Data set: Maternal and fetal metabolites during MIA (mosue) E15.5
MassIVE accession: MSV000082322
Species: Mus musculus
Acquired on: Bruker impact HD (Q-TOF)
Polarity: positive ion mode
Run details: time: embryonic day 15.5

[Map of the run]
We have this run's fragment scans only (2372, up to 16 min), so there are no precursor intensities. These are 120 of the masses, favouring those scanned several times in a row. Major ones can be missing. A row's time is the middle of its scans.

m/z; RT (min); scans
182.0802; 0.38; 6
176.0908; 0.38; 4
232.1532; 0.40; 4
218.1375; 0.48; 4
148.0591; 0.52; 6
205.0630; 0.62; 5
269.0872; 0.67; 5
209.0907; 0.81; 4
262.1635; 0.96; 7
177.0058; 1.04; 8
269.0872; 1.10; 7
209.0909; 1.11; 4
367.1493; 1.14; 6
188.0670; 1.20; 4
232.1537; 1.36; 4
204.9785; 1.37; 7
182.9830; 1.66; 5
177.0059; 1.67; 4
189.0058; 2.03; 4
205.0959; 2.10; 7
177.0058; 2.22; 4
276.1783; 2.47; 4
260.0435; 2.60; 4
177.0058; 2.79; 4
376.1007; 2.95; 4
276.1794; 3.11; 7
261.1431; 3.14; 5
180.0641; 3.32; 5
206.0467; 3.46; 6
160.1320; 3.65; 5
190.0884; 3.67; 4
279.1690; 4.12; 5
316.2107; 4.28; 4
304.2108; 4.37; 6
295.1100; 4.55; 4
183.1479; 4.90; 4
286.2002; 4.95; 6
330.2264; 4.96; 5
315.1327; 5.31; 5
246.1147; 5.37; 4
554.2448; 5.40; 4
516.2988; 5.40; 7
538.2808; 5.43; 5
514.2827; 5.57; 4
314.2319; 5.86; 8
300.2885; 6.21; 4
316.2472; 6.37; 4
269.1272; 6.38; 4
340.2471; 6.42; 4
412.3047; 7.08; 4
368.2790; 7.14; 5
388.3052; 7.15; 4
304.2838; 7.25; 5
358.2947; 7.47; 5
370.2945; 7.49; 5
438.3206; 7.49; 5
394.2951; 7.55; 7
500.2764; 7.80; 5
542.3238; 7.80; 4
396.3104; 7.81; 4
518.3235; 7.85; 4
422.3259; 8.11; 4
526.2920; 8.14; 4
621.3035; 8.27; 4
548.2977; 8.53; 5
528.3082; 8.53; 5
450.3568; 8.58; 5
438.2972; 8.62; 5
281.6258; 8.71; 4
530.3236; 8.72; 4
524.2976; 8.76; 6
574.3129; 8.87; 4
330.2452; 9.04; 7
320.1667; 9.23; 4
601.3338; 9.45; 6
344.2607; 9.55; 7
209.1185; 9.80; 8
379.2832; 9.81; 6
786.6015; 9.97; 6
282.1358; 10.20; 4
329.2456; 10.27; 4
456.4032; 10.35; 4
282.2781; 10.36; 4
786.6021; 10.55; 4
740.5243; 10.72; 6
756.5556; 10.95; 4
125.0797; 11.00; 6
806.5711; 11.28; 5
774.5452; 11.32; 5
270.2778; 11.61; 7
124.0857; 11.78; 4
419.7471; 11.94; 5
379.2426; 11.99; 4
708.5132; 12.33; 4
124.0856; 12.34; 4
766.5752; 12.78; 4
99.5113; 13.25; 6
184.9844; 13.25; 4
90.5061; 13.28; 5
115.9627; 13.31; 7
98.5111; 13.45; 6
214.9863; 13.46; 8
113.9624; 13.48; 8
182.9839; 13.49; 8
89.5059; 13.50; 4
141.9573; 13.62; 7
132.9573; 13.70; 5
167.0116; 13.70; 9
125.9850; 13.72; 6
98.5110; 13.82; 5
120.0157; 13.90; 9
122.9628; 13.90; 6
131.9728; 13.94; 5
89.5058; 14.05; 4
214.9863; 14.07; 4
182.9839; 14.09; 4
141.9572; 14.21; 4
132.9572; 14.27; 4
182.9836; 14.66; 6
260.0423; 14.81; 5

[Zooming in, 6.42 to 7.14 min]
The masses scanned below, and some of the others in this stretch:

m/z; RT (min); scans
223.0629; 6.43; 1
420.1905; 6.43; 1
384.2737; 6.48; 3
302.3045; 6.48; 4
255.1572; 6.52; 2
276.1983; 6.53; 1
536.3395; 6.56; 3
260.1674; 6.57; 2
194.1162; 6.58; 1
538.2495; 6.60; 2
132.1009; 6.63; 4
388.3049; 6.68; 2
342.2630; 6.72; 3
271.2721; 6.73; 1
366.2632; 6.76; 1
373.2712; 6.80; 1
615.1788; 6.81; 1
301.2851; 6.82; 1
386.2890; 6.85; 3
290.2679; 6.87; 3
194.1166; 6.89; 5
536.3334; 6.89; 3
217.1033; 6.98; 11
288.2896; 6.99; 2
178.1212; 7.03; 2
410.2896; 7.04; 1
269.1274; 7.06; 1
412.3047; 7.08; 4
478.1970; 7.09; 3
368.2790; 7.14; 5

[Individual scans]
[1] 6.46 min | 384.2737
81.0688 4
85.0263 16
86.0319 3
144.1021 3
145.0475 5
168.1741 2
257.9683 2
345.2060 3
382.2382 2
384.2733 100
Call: Ion formula probably C21H38NO5+.

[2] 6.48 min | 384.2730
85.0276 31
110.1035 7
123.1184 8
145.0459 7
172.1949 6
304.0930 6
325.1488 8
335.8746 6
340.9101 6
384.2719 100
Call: Ion formula probably C21H38NO5+.

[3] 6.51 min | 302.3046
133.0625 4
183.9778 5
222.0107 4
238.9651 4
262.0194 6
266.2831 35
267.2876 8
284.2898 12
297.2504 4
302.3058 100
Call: Ion formula C18H40NO2+; adduct and structure open.

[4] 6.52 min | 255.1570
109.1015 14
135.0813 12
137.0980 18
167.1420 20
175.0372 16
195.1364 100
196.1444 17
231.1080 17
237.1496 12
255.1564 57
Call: Ion formula probably C14H23O4+. The call may need more than this one scan. Confidence 0.61.
Annotated peaks:
m/z 109.1015 C8H13+
m/z 167.1420 C11H19O+ (C3H4O3 lost)
m/z 195.1364 C12H19O2+ (C2H4O2 lost)
m/z 255.1564 C14H23O4+ (precursor)

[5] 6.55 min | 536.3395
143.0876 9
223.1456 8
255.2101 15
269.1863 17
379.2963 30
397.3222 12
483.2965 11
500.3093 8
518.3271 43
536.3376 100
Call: Losses from the precursor: H2O to 518.3271. No formula scored well. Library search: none.

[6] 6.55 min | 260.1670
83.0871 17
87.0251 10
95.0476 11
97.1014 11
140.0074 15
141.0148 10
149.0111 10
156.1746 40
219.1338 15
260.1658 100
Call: Low-mass fragments fit 156.1746 C10H22N+, 97.1014 C7H13+. No formula scored well. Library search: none.

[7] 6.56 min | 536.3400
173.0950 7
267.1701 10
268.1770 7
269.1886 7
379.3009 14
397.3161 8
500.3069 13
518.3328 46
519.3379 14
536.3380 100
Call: No formula scored well. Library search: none.

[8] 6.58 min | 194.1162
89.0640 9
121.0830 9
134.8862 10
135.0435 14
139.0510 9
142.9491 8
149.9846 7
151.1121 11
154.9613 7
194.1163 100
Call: Ion formula probably C11H16NO2+. This scan alone may not settle the call.

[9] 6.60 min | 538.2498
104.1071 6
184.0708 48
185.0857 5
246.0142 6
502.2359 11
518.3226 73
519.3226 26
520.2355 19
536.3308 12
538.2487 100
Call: Losses from the precursor: H2O to 520.2355. Low-mass fragments fit 104.1071 C5H14NO+. No formula scored well. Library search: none.

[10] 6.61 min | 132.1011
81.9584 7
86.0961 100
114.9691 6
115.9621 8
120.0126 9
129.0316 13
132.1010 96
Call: C6H14NO2+; most likely C6H13NO2 as [M+H]+. No structure assigned. Confidence 0.98. Likely class: Carboxylic acids and derivatives.
Structure candidates for C6H13NO2 [M+H]+, most likely first:
20% Isoleucine, CCC(C)C(N)C(=O)O
5% Leucine, CC(C)CC(N)C(=O)O
75% something else
Annotated peaks:
m/z 86.0961 C5H12N+ (CH2O2 lost)
m/z 132.1010 C6H14NO2+ (precursor)

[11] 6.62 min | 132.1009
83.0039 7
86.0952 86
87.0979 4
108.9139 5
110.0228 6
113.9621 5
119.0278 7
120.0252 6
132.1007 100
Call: C6H14NO2+; most likely C6H13NO2 as [M+H]+. No structure assigned. Confidence 0.94.
Structure candidates for C6H13NO2 [M+H]+, most likely first:
25% Leucine, CC(C)CC(N)C(=O)O
7% Isoleucine, CCC(C)C(N)C(=O)O
68% something else
Annotated peaks:
m/z 86.0952 C5H12N+ (CH2O2 lost)
m/z 132.1007 C6H14NO2+ (precursor)

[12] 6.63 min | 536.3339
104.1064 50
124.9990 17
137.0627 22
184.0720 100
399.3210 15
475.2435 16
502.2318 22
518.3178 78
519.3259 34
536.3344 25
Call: Ion formula probably C26H51NO8P+. Confidence 0.63. Likely class: Glycerophospholipids.
Annotated peaks:
m/z 104.1064 C5H14NO+
m/z 124.9990 C2H6O4P+
m/z 184.0720 C5H15NO4P+
m/z 518.3178 C26H49NO7P+ (H2O lost)
m/z 536.3344 C26H51NO8P+ (precursor)

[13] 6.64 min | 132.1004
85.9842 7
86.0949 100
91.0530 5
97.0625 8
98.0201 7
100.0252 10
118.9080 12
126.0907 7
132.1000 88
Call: C6H14NO2+; most likely C6H13NO2 as [M+H]+. No structure assigned. This scan alone may not settle the call. Confidence 0.92.
Structure candidates for C6H13NO2 [M+H]+, most likely first:
47% Leucine, CC(C)CC(N)C(=O)O
6% Isoleucine, CCC(C)C(N)C(=O)O
47% something else
Annotated peaks:
m/z 86.0949 C5H12N+ (CH2O2 lost)
m/z 132.1000 C6H14NO2+ (precursor)

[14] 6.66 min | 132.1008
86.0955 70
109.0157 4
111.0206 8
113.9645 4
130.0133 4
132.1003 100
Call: C6H14NO2+; most likely C6H13NO2 as [M+H]+. No structure assigned. Confidence 0.98. Likely class: Carboxylic acids and derivatives.
Annotated peaks:
m/z 86.0955 C5H12N+ (CH2O2 lost)
m/z 132.1003 C6H14NO2+ (precursor)

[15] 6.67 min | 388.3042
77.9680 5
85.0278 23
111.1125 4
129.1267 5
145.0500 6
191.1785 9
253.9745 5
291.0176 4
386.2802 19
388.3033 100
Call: Ion formula probably C21H42NO5+.

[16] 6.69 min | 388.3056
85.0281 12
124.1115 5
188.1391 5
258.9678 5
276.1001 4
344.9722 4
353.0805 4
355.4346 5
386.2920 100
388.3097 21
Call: Low-mass fragments fit 124.1115 C8H14N+, 85.0281 C4H5O2+. No formula scored well. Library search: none.

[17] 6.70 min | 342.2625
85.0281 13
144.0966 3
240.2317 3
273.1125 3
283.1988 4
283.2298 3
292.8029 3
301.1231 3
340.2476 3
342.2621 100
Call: Ion formula C19H36NO4+; adduct and structure open. This scan alone may not settle the call.

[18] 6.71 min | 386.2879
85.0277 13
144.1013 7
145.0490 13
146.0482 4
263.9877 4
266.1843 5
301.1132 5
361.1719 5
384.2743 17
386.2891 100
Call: [M+H]+ of CAR 14:1;O, C21H39NO5 (rule-based lipid annotation).
Annotated peaks:
m/z 85.0277 C4H5O2+
m/z 144.1013 C7H14NO2+
m/z 145.0490 C6H9O4+
m/z 386.2891 C21H40NO5+ (precursor)

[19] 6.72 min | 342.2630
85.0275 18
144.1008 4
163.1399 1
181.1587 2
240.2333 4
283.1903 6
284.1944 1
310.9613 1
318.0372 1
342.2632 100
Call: acylcarnitine; CAR 12:1; C19H35NO4; [M+H]+.
Annotated peaks:
m/z 85.0275 C4H5O2+
m/z 144.1008 C7H14NO2+
m/z 181.1587 C12H21O+
m/z 283.1903 C16H27O4+ (C3H9N lost)
m/z 342.2632 C19H36NO4+ (precursor)

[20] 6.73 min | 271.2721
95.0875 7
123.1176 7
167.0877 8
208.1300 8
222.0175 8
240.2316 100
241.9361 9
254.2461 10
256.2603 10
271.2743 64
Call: Likely putrescine-C12:0, CCCCCCCCCCCC(=O)NCCCCN or a close isomer (C16H34N2O, [M+H]+). Confidence 0.76.
Annotated peaks:
m/z 240.2316 C15H30NO+ (CH5N lost)
m/z 254.2461 C16H32NO+ (NH3 lost)
m/z 271.2743 C16H35N2O+ (precursor)

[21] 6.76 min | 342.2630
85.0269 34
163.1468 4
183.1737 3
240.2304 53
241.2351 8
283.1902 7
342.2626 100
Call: Ion formula C19H36NO4+; adduct and structure open. Confidence 1.00. Likely class: Fatty Acyls.
Annotated peaks:
m/z 85.0269 C4H5O2+
m/z 163.1468 C12H19+
m/z 183.1737 C12H23O+
m/z 240.2304 C15H30NO+
m/z 283.1902 C16H27O4+ (C3H9N lost)
m/z 342.2626 C19H36NO4+ (precursor)

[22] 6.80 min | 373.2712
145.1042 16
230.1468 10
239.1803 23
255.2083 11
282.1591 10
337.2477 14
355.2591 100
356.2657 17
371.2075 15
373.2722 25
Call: Ion formula probably C24H37O3+. Confidence 0.90.
Annotated peaks:
m/z 255.2083 C19H27+
m/z 337.2477 C24H33O+ (2 H2O lost)
m/z 355.2591 C24H35O2+ (H2O lost)
m/z 373.2722 C24H37O3+ (precursor)

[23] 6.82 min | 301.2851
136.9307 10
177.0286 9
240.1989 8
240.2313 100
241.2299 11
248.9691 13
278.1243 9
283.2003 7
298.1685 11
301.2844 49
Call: Ion formula probably C17H37N2O2+. Confidence 0.65.
Structure candidates, most likely first:
38% lauramidopropyl dimethylamine oxide, CCCCCCCCCCCC(=O)NCCC[N+](C)(C)[O-] as [M+H]+
6% N-[3-(2-hydroxyethylamino)propyl]dodecanamide, CCCCCCCCCCCC(=O)NCCCNCCO as [M+H]+
4% N-[3-(1-hydroxyethylamino)propyl]dodecanamide, CCCCCCCCCCCC(=O)NCCCNC(C)O as [M+H]+
4% 3-(dodecanoylamino)propyl-hydroxy-dimethylazanium, CCCCCCCCCCCC(=O)NCCC[N+](C)(C)O as [M]+
48% something else
Annotated peaks:
m/z 240.2313 C15H30NO+ (C2H7NO lost)
m/z 301.2844 C17H37N2O2+ (precursor)

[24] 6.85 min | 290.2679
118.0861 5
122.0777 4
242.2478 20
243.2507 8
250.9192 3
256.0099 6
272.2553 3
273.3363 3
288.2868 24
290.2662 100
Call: Ion formula probably C16H36NO3+.

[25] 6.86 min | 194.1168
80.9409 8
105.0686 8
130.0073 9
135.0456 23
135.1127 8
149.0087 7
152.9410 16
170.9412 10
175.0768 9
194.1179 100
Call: Ion formula probably C11H16NO2+.

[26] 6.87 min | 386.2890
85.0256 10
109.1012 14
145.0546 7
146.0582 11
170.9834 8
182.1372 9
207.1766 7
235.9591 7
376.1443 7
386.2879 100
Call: Ion formula probably C21H40NO5+.

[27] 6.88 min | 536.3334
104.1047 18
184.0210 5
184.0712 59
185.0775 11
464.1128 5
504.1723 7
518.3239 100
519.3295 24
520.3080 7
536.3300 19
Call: C26H51NO8P+; most likely C26H50NO8P as [M+H]+. No structure assigned. Confidence 0.76.
Annotated peaks:
m/z 184.0712 C5H15NO4P+
m/z 518.3239 C26H49NO7P+ (H2O lost)
m/z 536.3300 C26H51NO8P+ (precursor)

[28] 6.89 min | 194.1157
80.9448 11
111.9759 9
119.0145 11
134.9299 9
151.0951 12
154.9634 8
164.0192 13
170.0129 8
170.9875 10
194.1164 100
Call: Ion formula probably C11H16NO2+. This scan alone may not settle the call.

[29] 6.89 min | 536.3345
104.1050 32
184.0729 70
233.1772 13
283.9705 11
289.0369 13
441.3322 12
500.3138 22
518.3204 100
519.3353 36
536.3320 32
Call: C26H51NO8P+; most likely C26H50NO8P as [M+H]+. No structure assigned. Confidence 0.76. Likely class: Glycerophospholipids. This scan alone may not settle the call.
Annotated peaks:
m/z 104.1050 C5H14NO+
m/z 500.3138 C26H47NO6P+ (2 H2O lost)
m/z 518.3204 C26H49NO7P+ (H2O lost)
m/z 536.3320 C26H51NO8P+ (precursor)

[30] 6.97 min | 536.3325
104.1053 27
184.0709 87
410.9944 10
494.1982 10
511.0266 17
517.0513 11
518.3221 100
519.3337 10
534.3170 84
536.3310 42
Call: Ion formula probably C26H51NO8P+. Confidence 0.70. Likely class: Glycerophospholipids.
Annotated peaks:
m/z 104.1053 C5H14NO+
m/z 184.0709 C5H15NO4P+
m/z 518.3221 C26H49NO7P+ (H2O lost)
m/z 536.3310 C26H51NO8P+ (precursor)

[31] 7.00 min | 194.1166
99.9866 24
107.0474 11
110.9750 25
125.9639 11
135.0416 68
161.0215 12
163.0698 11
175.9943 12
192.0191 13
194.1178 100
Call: C11H16NO2+; most likely C11H15NO2 as [M+H]+. No structure assigned. Some main peaks are unassigned, so the spectrum may be mixed.

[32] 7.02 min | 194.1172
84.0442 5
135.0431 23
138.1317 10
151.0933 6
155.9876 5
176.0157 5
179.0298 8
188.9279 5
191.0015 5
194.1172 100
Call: C11H16NO2+; most likely C11H15NO2 as [M+H]+. No structure assigned.

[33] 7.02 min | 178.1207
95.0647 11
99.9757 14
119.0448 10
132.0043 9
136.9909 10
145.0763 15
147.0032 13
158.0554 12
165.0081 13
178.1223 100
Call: Ion formula probably C11H16NO+. This scan alone may not settle the call.

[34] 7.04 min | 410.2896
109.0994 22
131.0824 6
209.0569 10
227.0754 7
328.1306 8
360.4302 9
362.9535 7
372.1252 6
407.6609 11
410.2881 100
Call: Ion formula probably C23H40NO5+.

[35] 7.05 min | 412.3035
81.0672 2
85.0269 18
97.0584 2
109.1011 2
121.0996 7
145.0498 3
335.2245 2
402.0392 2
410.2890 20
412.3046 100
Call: [M+H]+ of CAR 16:2;O, C23H41NO5 (rule-based lipid annotation).
Annotated peaks:
m/z 85.0269 C4H5O2+
m/z 109.1011 C8H13+
m/z 121.0996 C9H13+
m/z 412.3046 C23H42NO5+ (precursor)

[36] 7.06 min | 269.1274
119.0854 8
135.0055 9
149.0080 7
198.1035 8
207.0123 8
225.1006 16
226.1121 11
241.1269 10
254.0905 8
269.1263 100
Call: C16H17N2O2+; most likely C16H16N2O2 as [M+H]+. No structure assigned.

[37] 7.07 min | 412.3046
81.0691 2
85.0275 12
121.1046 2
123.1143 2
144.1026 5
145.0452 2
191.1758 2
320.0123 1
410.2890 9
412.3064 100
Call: Ion formula probably C23H42NO5+.

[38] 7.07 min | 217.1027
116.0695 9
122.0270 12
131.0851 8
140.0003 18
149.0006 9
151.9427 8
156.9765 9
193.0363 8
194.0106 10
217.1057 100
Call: Low-mass fragments fit 131.0851 C10H11+. No formula scored well. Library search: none.

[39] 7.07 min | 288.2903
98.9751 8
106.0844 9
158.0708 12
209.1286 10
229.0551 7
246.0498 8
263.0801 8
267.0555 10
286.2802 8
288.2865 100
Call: Ion formula probably C17H38NO2+. This scan alone may not settle the call.

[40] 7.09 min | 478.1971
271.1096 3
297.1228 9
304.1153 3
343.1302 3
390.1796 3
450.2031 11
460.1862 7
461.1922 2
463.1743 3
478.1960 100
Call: Losses from the precursor: H2O to 460.1862. Formula candidates: C24H33NO7P+, score 0.75. Top candidate: [M+H]+ of C24H32NO7P. Under C24H33NO7P+: peaks explained: 460.1862 C24H31NO6P+, 450.2031 C23H33NO6P+, 390.1796 C21H29NO4P+. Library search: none.

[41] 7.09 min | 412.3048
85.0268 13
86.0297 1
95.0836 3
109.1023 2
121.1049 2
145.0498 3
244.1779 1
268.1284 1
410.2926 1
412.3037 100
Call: Ion formula probably C23H42NO5+. Confidence 0.86.
Annotated peaks:
m/z 85.0268 C4H5O2+
m/z 95.0836 C7H11+
m/z 412.3037 C23H42NO5+ (precursor)

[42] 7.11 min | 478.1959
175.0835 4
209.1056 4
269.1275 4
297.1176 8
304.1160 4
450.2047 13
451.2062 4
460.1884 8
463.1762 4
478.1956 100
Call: Best formula C24H24FN7O3 as [M+H]+; not identified further.
Annotated peaks:
m/z 450.2047 C23H25FN7O2+ (CO lost)
m/z 460.1884 C24H23FN7O2+ (H2O lost)
m/z 478.1956 C24H25FN7O3+ (precursor)

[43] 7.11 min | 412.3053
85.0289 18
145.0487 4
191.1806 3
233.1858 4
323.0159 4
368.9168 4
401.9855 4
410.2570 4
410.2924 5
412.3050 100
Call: Ion formula probably C23H42NO5+.

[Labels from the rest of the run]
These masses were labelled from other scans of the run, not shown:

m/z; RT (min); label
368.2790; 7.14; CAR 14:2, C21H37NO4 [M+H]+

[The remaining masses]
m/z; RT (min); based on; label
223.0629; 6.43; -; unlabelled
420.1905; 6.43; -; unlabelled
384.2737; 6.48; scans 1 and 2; tentatively C21H38NO5+
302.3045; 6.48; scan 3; probably C18H40NO2+
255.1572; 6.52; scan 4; tentatively C14H23O4+
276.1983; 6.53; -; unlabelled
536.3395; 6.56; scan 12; tentatively C26H51NO8P+
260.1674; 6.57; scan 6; unlabelled
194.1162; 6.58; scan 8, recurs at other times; tentatively C11H16NO2+ (perhaps background, or a peak's tail)
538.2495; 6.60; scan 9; unlabelled
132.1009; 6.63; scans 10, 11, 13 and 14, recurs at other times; probably C6H13NO2 [M+H]+ (perhaps background, or a peak's tail)
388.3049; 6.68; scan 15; tentatively C21H42NO5+
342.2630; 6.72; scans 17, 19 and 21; CAR 12:1, C19H35NO4 [M+H]+
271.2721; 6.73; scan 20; likely putrescine-C12:0 or an isomer, C16H34N2O [M+H]+
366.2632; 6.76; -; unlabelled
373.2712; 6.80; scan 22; tentatively C24H37O3+
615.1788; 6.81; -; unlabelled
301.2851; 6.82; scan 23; tentatively C17H37N2O2+
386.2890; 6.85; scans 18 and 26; CAR 14:1;O, C21H39NO5 [M+H]+
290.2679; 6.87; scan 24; tentatively C16H36NO3+
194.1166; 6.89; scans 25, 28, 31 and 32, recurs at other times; probably C11H15NO2 [M+H]+ (the spectrum may be mixed) (perhaps background, or a peak's tail)
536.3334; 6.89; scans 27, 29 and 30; probably C26H50NO8P [M+H]+
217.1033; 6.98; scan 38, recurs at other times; unlabelled (perhaps background, or a peak's tail)
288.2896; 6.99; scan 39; tentatively C17H38NO2+
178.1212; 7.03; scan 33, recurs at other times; tentatively C11H16NO+ (perhaps background, or a peak's tail)
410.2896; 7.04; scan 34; tentatively C23H40NO5+
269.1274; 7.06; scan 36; probably C16H16N2O2 [M+H]+
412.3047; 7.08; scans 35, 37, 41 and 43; CAR 16:2;O, C23H41NO5 [M+H]+
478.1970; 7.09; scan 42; probably C24H24FN7O3 [M+H]+